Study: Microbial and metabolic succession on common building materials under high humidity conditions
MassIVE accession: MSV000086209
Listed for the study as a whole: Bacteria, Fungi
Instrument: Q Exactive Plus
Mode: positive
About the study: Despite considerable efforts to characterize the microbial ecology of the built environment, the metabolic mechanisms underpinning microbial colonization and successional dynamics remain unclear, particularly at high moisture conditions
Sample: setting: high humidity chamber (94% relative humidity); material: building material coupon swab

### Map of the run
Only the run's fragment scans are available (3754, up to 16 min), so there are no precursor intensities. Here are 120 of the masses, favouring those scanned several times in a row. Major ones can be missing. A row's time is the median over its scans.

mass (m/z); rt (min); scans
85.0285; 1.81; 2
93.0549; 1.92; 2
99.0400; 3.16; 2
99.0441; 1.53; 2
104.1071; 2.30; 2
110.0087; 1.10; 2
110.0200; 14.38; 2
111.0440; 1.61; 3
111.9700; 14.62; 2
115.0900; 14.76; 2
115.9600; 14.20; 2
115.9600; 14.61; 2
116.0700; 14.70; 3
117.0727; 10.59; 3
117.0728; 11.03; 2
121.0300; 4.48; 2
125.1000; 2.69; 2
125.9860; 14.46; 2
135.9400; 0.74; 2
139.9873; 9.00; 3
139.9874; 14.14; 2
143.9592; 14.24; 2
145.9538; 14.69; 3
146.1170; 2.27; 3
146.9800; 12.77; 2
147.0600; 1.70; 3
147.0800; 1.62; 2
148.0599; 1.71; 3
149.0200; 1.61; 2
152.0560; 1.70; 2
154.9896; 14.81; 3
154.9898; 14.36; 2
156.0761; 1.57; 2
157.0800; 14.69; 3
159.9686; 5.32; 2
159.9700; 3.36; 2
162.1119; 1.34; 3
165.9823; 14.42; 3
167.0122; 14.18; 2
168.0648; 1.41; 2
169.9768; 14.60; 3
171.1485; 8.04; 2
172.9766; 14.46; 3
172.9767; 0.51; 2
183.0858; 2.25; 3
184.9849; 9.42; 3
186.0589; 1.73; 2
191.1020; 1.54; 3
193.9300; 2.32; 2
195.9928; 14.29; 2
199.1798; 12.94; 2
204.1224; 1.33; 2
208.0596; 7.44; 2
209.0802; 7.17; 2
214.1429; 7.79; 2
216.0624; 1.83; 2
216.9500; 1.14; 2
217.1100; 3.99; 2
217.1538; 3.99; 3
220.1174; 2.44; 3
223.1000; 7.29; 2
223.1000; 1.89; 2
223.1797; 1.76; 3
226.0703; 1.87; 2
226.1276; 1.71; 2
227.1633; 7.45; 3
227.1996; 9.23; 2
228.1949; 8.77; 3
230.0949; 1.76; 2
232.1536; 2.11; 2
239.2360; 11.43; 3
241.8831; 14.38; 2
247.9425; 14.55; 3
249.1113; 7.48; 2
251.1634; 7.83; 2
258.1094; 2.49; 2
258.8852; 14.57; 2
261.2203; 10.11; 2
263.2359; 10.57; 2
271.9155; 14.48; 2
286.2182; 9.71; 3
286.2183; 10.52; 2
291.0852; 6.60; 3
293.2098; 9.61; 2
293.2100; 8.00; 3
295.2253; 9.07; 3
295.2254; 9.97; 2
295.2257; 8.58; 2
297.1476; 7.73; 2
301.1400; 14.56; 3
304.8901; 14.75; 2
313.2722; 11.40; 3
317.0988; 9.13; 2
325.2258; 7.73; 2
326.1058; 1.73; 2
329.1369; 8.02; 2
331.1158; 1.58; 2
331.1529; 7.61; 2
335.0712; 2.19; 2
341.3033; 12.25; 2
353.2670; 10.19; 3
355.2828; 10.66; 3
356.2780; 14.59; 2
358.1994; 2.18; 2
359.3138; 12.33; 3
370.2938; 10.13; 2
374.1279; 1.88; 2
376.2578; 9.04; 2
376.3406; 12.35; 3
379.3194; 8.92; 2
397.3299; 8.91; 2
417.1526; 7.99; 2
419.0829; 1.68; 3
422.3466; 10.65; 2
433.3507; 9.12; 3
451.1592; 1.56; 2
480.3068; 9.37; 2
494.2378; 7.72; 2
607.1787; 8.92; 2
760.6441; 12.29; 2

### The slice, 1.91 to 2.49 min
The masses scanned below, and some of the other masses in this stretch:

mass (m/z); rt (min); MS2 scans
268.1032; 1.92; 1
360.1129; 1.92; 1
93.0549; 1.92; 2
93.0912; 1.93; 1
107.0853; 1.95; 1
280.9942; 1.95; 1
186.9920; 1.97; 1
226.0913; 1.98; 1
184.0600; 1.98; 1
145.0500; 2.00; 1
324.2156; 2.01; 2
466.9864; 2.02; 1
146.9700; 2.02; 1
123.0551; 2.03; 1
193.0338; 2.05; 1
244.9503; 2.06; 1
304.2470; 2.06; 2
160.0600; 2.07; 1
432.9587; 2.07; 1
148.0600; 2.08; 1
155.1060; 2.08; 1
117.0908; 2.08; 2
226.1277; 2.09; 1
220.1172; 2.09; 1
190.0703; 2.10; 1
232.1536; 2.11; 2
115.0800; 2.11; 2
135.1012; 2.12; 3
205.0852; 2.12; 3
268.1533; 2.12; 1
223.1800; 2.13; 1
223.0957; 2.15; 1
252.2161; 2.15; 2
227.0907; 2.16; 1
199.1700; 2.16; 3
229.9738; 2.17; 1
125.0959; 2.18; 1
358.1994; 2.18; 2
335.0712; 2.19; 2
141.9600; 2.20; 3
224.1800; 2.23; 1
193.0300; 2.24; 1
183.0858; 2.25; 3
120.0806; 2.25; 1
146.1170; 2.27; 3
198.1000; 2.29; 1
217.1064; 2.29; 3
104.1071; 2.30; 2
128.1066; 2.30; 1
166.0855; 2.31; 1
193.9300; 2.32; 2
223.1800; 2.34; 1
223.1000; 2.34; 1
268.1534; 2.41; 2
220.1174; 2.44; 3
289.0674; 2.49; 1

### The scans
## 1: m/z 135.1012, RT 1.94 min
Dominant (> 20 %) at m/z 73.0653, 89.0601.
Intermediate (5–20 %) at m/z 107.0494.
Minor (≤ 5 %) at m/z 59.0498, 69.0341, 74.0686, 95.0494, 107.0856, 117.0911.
Likely 2-(2-Ethoxyethoxy)ethanol, CCOCCOCCO (C6H14O3, [M+H]+). Class: Organooxygen compounds.
Candidates for C6H14O3 [M+H]+, with the chance of each: 2-(2-Ethoxyethoxy)ethanol, CCOCCOCCO 0.80; not listed 0.20
Peaks: m/z 73.0653 C4H9O+ (*CCOCC); m/z 89.0601 C4H9O2+ (C2H6O lost)

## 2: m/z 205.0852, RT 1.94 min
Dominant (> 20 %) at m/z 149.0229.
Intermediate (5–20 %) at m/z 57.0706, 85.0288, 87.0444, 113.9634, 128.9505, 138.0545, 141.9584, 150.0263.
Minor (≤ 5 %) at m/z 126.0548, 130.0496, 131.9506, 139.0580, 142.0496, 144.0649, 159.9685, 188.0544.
The ion is C12H13O3+. Class: Benzene and substituted derivatives.
Candidates for C12H14O4 [M+H-H2O]+, with the chance of each: Diethyl phthalate, CCOC(=O)c1ccccc1C(=O)OCC 0.18; Monobutyl phthalate, CCCCOC(=O)c1ccccc1C(=O)O 0.12; not listed 0.70
Peaks: m/z 57.0706 C4H9+; m/z 85.0288 C4H5O2+; m/z 87.0444 C4H7O2+; m/z 149.0229 C8H5O3+ (C4H8 lost)

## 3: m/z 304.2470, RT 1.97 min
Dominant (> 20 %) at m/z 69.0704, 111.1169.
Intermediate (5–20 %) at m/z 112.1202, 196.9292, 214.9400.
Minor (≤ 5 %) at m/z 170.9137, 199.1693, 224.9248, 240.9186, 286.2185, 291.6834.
Likely 2,2,4-Trimethyl-1,3-pentadienol diisobutyrate, CC(C)C(=O)OCC(C)(C)C(OC(=O)C(C)C)C(C)C (C16H30O4, [M+NH4]+). Class: Carboxylic acids and derivatives. A better scan would help confirm this.
Candidates for C16H30O4 [M+NH4]+, with the chance of each: 2,2,4-Trimethyl-1,3-pentadienol diisobutyrate, CC(C)C(=O)OCC(C)(C)C(OC(=O)C(C)C)C(C)C 0.82; not listed 0.18
Peaks: m/z 69.0704 C5H9+; m/z 111.1169 C8H15+

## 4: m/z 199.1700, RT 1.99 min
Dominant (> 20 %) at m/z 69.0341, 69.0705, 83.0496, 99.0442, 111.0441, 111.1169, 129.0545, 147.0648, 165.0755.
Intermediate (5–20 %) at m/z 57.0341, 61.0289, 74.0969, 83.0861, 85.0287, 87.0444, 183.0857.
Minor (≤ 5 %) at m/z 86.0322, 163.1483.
The ion is C12H23O2+.
Peaks: m/z 57.0341 C3H5O+; m/z 61.0289 C2H5O2+; m/z 69.0341 C4H5O+; m/z 69.0705 C5H9+; m/z 83.0496 C5H7O+; m/z 83.0861 C6H11+; m/z 85.0287 C4H5O2+; m/z 87.0444 C4H7O2+; m/z 99.0442 C5H7O2+; m/z 111.1169 C8H15+ (C4H8O2 lost); m/z 163.1483 C12H19+ (2 H2O lost)

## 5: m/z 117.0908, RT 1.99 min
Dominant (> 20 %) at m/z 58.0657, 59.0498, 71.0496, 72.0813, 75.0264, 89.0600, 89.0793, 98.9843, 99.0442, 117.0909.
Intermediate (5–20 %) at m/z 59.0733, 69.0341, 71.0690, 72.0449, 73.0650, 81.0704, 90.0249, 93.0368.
Ion formula probably C6H13O2+. Much of the strong signal is not assigned to this ion.

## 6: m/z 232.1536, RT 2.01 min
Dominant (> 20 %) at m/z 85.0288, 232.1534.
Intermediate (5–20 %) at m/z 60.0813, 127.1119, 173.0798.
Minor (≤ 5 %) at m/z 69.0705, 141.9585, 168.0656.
Fragments are those of a acylcarnitine. Mass fits CAR 4:0, C11H21NO4, as [M+H]+.
Peaks: m/z 60.0813 C3H10N+; m/z 85.0288 C4H5O2+; m/z 127.1119 C8H15O+; m/z 173.0798 C8H13O4+ (C3H9N lost); m/z 232.1534 C11H22NO4+ (precursor)

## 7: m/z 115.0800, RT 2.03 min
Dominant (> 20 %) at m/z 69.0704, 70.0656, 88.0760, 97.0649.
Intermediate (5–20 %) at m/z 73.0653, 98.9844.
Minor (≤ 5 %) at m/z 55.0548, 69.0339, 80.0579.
No formula scored well. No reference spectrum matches.

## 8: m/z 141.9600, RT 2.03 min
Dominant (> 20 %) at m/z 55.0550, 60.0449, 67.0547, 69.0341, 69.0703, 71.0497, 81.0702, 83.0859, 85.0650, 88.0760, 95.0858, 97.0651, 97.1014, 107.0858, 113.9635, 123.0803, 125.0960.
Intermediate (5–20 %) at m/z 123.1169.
No formula scored well. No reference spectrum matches.

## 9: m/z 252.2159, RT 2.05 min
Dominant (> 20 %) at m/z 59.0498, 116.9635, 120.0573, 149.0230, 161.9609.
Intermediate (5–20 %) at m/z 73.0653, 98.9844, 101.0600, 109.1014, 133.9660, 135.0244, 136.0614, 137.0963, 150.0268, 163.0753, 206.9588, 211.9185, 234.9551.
No formula scored well. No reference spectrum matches.

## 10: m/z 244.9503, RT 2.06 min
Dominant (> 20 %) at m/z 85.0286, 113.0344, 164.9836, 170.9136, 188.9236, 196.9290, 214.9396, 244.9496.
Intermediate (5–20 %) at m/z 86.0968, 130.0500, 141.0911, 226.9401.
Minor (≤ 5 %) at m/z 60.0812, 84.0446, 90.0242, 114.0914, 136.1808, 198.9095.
Likely inorganic or metal-containing ion.

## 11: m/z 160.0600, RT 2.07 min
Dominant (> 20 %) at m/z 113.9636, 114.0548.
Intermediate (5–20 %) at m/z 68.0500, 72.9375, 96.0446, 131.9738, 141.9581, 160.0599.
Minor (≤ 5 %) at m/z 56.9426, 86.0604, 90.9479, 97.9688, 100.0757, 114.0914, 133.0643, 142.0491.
The ion is C6H10NO4+. Much of the strong signal is not assigned to this ion.

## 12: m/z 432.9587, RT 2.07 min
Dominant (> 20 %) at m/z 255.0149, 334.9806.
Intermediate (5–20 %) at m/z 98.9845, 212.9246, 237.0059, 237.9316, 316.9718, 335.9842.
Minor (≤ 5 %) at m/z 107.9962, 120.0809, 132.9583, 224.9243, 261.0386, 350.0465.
Likely inorganic or metal-containing ion.

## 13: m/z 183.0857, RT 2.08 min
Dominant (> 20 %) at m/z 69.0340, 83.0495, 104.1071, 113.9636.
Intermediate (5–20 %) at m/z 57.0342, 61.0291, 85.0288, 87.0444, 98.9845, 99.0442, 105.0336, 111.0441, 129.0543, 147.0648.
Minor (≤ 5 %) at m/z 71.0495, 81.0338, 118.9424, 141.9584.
[M+H]+ of C6H14O6; probably Mannitol, OCC(O)C(O)C(O)C(O)CO or a near isomer. Class: Organooxygen compounds.
Peaks: m/z 57.0342 C3H5O+; m/z 61.0291 C2H5O2+; m/z 69.0340 C4H5O+; m/z 83.0495 C5H7O+; m/z 85.0288 C4H5O2+; m/z 87.0444 C4H7O2+; m/z 99.0442 C5H7O2+; m/z 111.0441 C6H7O2+; m/z 129.0543 C6H9O3+ (3 H2O lost); m/z 147.0648 C6H11O4+ (2 H2O lost)

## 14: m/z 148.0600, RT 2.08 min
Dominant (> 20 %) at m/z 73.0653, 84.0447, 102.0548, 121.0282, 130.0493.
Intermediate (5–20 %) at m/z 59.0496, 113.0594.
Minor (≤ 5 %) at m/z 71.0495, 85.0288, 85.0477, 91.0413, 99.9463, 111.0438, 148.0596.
The ion is C5H10NO4+. Class: Carboxylic acids and derivatives.
Peaks: m/z 59.0496 C3H7O+ (C2H3NO3 lost); m/z 71.0495 C4H7O+ (CH3NO3 lost); m/z 73.0653 C4H9O+ (CHNO3 lost); m/z 84.0447 C4H6NO+ (CH2O2 + H2O lost); m/z 102.0548 C4H8NO2+ (CH2O2 lost); m/z 130.0493 C5H8NO3+ (H2O lost); m/z 148.0596 C5H10NO4+ (precursor)

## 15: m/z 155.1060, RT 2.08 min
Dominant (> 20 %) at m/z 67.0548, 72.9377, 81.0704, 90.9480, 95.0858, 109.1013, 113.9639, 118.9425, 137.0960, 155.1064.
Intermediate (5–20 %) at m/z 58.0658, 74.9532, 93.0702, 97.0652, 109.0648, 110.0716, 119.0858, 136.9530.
Likely formula C9H14O2 ([M+H]+, ion C9H15O2+).
Peaks: m/z 67.0548 C5H7+ (C4H8O2 lost); m/z 81.0704 C6H9+ (C3H6O2 lost); m/z 93.0702 C7H9+ (C2H6O2 lost); m/z 95.0858 C7H11+ (C2H4O2 lost); m/z 97.0652 C6H9O+ (C3H6O lost); m/z 109.0648 C7H9O+ (C2H6O lost); m/z 109.1013 C8H13+ (CH2O2 lost); m/z 119.0858 C9H11+ (2 H2O lost); m/z 137.0960 C9H13O+ (H2O lost); m/z 155.1064 C9H15O2+ (precursor)

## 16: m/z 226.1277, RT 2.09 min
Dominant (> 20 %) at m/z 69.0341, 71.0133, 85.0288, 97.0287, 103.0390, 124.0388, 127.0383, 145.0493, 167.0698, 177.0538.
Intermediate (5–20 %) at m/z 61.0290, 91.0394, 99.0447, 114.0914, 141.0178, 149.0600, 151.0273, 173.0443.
The ion is C8H20NO6+. Class: Organooxygen compounds. A better scan would help confirm this.
Peaks: m/z 61.0290 C2H5O2+; m/z 69.0341 C4H5O+; m/z 71.0133 C3H3O2+; m/z 85.0288 C4H5O2+; m/z 91.0394 C3H7O3+; m/z 97.0287 C5H5O2+; m/z 99.0447 C5H7O2+; m/z 103.0390 C4H7O3+; m/z 127.0383 C6H7O3+; m/z 145.0493 C6H9O4+

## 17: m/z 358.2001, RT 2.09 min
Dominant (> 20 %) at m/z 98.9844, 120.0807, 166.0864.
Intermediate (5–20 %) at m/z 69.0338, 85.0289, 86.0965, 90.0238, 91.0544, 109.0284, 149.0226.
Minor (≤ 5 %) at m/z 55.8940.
Ion formula probably C21H28NO4+. Class: Carboxylic acids and derivatives.
Peaks: m/z 69.0338 C4H5O+; m/z 85.0289 C4H5O2+; m/z 86.0965 C5H12N+; m/z 91.0544 C7H7+; m/z 109.0284 C6H5O2+; m/z 120.0807 C8H10N+; m/z 149.0226 C8H5O3+; m/z 166.0864 C9H12NO2+

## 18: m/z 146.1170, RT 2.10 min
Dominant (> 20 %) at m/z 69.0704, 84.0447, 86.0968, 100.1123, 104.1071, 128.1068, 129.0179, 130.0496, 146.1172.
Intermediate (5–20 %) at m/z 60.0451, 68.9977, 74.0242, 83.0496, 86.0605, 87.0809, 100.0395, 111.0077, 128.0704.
The ion is C7H16NO2+.
Peaks: m/z 60.0451 C2H6NO+ (C5H10O lost); m/z 69.0704 C5H9+ (C2H7NO2 lost); m/z 74.0242 C2H4NO2+ (C5H12 lost); m/z 83.0496 C5H7O+; m/z 84.0447 C4H6NO+; m/z 86.0605 C4H8NO+ (C3H8O lost); m/z 86.0968 C5H12N+ (C2H4O2 lost); m/z 87.0809 C5H11O+ (C2H5NO lost); m/z 100.1123 C6H14N+ (CH2O2 lost); m/z 104.1071 C5H14NO+ (C2H2O lost); m/z 128.1068 C7H14NO+ (H2O lost); m/z 146.1172 C7H16NO2+ (precursor)

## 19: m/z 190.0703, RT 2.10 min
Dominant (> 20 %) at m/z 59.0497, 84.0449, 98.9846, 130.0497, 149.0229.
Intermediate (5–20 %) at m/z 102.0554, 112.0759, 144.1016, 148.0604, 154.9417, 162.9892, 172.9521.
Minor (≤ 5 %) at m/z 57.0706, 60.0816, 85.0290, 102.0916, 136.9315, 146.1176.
[M+H]+ of C7H11NO5; best candidate, uncertain: N-acetyl-dl-glutamic acid, CC(=O)NC(CCC(=O)O)C(=O)O. Class: Carboxylic acids and derivatives.
Candidates for C7H11NO5 [M+H]+, with the chance of each: N-acetyl-dl-glutamic acid, CC(=O)NC(CCC(=O)O)C(=O)O 0.54; not listed 0.46
Peaks: m/z 59.0497 C3H7O+; m/z 84.0449 C4H6NO+; m/z 85.0290 C4H5O2+; m/z 102.0554 C4H8NO2+ (C3H4O3 lost); m/z 112.0759 C6H10NO+ (CH2O4 lost); m/z 130.0497 C5H8NO3+ (C2H4O2 lost); m/z 148.0604 C5H10NO4+ (C2H2O lost)

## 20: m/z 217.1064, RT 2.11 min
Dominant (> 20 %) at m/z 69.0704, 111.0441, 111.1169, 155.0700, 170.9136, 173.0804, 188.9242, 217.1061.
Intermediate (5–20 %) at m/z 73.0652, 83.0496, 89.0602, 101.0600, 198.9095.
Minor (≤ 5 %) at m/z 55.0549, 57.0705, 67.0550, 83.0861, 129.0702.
Likely formula C10H16O5 ([M+H]+, ion C10H17O5+).
Peaks: m/z 55.0549 C4H7+; m/z 69.0704 C5H9+; m/z 73.0652 C4H9O+; m/z 83.0496 C5H7O+; m/z 83.0861 C6H11+; m/z 89.0602 C4H9O2+; m/z 101.0600 C5H9O2+; m/z 111.0441 C6H7O2+; m/z 111.1169 C8H15+; m/z 155.0700 C8H11O3+ (C2H6O2 lost); m/z 173.0804 C8H13O4+ (C2H4O lost); m/z 217.1061 C10H17O5+ (precursor)

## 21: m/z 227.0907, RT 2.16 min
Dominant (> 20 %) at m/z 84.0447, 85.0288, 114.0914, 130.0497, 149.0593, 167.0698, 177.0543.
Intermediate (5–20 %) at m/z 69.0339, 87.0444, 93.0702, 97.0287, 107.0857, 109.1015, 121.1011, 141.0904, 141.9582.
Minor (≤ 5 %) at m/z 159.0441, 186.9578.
Likely formula C11H14O5 ([M+H]+, ion C11H15O5+).
Peaks: m/z 69.0339 C4H5O+; m/z 85.0288 C4H5O2+; m/z 87.0444 C4H7O2+; m/z 93.0702 C7H9+; m/z 97.0287 C5H5O2+; m/z 107.0857 C8H11+; m/z 109.1015 C8H13+; m/z 121.1011 C9H13+; m/z 141.0904 C8H13O2+ (C3H2O3 lost); m/z 149.0593 C9H9O2+ (C2H6O3 lost); m/z 159.0441 C10H7O2+; m/z 167.0698 C9H11O3+ (C2H4O2 lost); m/z 177.0543 C10H9O3+

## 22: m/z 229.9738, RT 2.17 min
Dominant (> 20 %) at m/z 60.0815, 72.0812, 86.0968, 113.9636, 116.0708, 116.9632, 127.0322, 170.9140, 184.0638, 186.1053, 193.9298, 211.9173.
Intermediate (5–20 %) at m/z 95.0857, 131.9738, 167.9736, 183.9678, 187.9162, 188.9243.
Probably not a sample metabolite as such: iron adduct ion, FeC6H8NO5+.

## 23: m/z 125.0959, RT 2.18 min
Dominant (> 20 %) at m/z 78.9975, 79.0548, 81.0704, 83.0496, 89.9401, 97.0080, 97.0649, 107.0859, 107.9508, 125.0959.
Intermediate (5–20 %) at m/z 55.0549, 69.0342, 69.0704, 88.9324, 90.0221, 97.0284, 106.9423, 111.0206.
The ion is C8H13O+. A better scan would help confirm this.
Peaks: m/z 55.0549 C4H7+ (C4H6O lost); m/z 69.0342 C4H5O+ (C4H8 lost); m/z 69.0704 C5H9+ (C3H4O lost); m/z 79.0548 C6H7+ (C2H6O lost); m/z 81.0704 C6H9+ (C2H4O lost); m/z 83.0496 C5H7O+ (C3H6 lost); m/z 97.0649 C6H9O+ (C2H4 lost); m/z 107.0859 C8H11+ (H2O lost); m/z 125.0959 C8H13O+ (precursor)

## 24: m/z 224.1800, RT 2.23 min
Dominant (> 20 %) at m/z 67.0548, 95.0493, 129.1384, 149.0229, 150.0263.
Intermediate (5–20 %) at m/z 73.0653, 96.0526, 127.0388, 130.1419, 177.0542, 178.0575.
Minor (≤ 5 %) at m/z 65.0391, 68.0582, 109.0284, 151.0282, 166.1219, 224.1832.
No formula scored well. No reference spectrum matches.

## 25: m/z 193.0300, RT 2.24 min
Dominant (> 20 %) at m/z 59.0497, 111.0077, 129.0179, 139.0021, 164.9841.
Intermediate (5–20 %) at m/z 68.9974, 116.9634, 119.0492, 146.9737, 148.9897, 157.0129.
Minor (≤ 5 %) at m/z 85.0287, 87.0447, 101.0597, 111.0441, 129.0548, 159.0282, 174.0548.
Fragments with one fitting formula: 59.0497 C3H7O+. No formula scored well. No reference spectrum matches.

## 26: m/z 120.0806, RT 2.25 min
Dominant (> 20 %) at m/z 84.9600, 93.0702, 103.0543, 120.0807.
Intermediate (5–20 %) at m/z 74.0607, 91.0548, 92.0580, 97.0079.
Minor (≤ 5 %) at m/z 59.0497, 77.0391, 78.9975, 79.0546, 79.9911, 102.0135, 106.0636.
The ion is C8H10N+. May be an in-source fragment.

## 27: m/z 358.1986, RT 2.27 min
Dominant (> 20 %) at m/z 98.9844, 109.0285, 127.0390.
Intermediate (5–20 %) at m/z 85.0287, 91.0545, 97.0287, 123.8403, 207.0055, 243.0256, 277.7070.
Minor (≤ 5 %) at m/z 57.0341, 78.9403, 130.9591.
Ion formula probably C21H28NO4+. A better scan would help confirm this. Much of the strong signal is not assigned to this ion.

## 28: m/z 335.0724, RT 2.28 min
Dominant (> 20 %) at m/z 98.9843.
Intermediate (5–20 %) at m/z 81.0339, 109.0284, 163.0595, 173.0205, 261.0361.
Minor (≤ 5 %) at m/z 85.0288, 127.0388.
Likely formula C9H19O11P ([M+H]+, ion C9H20O11P+). Class: Glycerophospholipids.
Candidates for C9H19O11P [M+H]+, with the chance of each: Glycerylphosphoinositol, O=P(O)(OCC(O)CO)OC1C(O)C(O)C(O)C(O)C1O 0.39; O=P(O)(OCC(O)CO)OC1OC(CO)C(O)C(O)C1O 0.04; O=P(O)(OC(CO)CO)OC1C(O)C(O)C(O)C(O)C1O (in silico) 0.03; not listed 0.54
Peaks: m/z 81.0339 C5H5O+; m/z 98.9843 H4O4P+; m/z 109.0284 C6H5O2+; m/z 163.0595 C6H11O5+; m/z 173.0205 C3H10O6P+; m/z 261.0361 C6H14O9P+ (C3H6O2 lost)

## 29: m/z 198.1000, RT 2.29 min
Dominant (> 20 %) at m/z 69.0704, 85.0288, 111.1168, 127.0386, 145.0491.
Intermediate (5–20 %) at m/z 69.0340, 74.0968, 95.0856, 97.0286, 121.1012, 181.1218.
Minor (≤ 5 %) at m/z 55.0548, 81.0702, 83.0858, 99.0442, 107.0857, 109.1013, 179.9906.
Fragments with one fitting formula: 121.1012 C9H13+, 95.0856 C7H11+, 74.0968 C4H12N+, 69.0704 C5H9+. No formula scored well. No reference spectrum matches.

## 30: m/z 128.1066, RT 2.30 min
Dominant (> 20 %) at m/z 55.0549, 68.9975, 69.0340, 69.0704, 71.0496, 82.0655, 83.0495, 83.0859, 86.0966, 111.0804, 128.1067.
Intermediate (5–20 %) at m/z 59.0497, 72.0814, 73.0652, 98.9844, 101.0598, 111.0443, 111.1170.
The ion is C7H14NO+.
Peaks: m/z 55.0549 C4H7+ (C3H7NO lost); m/z 59.0497 C3H7O+ (C4H7N lost); m/z 69.0340 C4H5O+ (C3H9N lost); m/z 69.0704 C5H9+ (C2H5NO lost); m/z 71.0496 C4H7O+ (C3H7N lost); m/z 72.0814 C4H10N+ (C3H4O lost); m/z 73.0652 C4H9O+ (C3H5N lost); m/z 82.0655 C5H8N+ (C2H6O lost); m/z 83.0495 C5H7O+ (C2H7N lost); m/z 83.0859 C6H11+ (CH3NO lost); m/z 86.0966 C5H12N+ (C2H2O lost); m/z 111.0804 C7H11O+ (NH3 lost); m/z 128.1067 C7H14NO+ (precursor)

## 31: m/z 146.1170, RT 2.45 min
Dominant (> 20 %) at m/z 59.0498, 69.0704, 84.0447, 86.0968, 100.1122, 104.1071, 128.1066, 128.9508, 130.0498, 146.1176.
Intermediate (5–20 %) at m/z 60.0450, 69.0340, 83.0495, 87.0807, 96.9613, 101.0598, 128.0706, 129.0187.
The ion is C7H16NO2+.
Peaks: m/z 59.0498 C3H7O+ (C4H9NO lost); m/z 60.0450 C2H6NO+ (C5H10O lost); m/z 69.0340 C4H5O+; m/z 69.0704 C5H9+ (C2H7NO2 lost); m/z 83.0495 C5H7O+; m/z 84.0447 C4H6NO+; m/z 86.0968 C5H12N+ (C2H4O2 lost); m/z 87.0807 C5H11O+ (C2H5NO lost); m/z 100.1122 C6H14N+ (CH2O2 lost); m/z 101.0598 C5H9O2+ (C2H7N lost); m/z 104.1071 C5H14NO+ (C2H2O lost); m/z 128.1066 C7H14NO+ (H2O lost); m/z 146.1176 C7H16NO2+ (precursor)

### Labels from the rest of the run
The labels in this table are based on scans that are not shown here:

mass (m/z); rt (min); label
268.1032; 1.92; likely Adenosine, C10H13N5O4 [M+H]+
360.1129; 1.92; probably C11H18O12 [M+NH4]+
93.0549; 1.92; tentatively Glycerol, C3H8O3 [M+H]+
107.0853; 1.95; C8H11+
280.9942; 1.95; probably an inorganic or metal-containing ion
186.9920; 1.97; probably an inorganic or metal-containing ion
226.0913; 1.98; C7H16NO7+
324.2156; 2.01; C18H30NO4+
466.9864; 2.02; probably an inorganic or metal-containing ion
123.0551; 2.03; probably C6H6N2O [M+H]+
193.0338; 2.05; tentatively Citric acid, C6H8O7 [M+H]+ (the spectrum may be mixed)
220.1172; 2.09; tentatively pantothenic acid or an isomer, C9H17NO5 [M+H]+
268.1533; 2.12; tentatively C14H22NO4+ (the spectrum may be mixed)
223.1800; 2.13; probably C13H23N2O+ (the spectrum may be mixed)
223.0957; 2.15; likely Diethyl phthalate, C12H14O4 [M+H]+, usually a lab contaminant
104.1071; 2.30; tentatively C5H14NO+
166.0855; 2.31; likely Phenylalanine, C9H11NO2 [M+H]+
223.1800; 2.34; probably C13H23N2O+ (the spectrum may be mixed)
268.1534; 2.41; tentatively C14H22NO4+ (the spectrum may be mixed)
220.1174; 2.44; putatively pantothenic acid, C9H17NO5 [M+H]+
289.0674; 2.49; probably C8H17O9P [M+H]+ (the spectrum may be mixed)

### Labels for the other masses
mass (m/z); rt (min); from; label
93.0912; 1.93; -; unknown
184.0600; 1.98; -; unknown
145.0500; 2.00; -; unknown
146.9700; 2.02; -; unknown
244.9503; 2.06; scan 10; probably an inorganic or metal-containing ion
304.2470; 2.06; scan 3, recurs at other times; likely 2,2,4-Trimethyl-1,3-pentadienol diisobutyrate, C16H30O4 [M+NH4]+, usually a lab contaminant (perhaps background, or a peak's tail)
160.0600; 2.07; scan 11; probably C6H10NO4+ (the spectrum may be mixed)
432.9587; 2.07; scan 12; probably an inorganic or metal-containing ion
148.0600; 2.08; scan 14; C5H10NO4+
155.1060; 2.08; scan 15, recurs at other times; probably C9H14O2 [M+H]+ (perhaps background, or a peak's tail)
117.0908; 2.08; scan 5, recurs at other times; tentatively C6H13O2+ (the spectrum may be mixed) (perhaps background, or a peak's tail)
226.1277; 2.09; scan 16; probably C8H20NO6+
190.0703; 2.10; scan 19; tentatively N-acetyl-dl-glutamic acid, C7H11NO5 [M+H]+
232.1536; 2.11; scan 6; CAR 4:0, C11H21NO4 [M+H]+
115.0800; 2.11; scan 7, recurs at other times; unknown (perhaps background, or a peak's tail)
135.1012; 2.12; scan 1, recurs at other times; likely 2-(2-Ethoxyethoxy)ethanol, C6H14O3 [M+H]+, usually a lab contaminant (perhaps background, or a peak's tail)
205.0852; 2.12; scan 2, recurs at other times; C12H13O3+ (perhaps background, or a peak's tail)
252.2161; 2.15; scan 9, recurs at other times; unknown (perhaps background, or a peak's tail)
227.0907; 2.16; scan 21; probably C11H14O5 [M+H]+
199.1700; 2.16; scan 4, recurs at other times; C12H23O2+ (perhaps background, or a peak's tail)
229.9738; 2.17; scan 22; probably an iron adduct ion
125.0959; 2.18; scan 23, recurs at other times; probably C8H13O+ (perhaps background, or a peak's tail)
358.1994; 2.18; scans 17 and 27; tentatively C21H28NO4+
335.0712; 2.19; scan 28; probably C9H19O11P [M+H]+
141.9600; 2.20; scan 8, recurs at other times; unknown (perhaps background, or a peak's tail)
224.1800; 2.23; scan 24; unknown
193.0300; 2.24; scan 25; unknown
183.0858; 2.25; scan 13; likely Mannitol or an isomer, C6H14O6 [M+H]+
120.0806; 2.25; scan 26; probably C8H10N+
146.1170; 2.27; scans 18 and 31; C7H16NO2+
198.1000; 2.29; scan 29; unknown
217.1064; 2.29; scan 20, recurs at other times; probably C10H16O5 [M+H]+ (perhaps background, or a peak's tail)
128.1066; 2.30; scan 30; C7H14NO+
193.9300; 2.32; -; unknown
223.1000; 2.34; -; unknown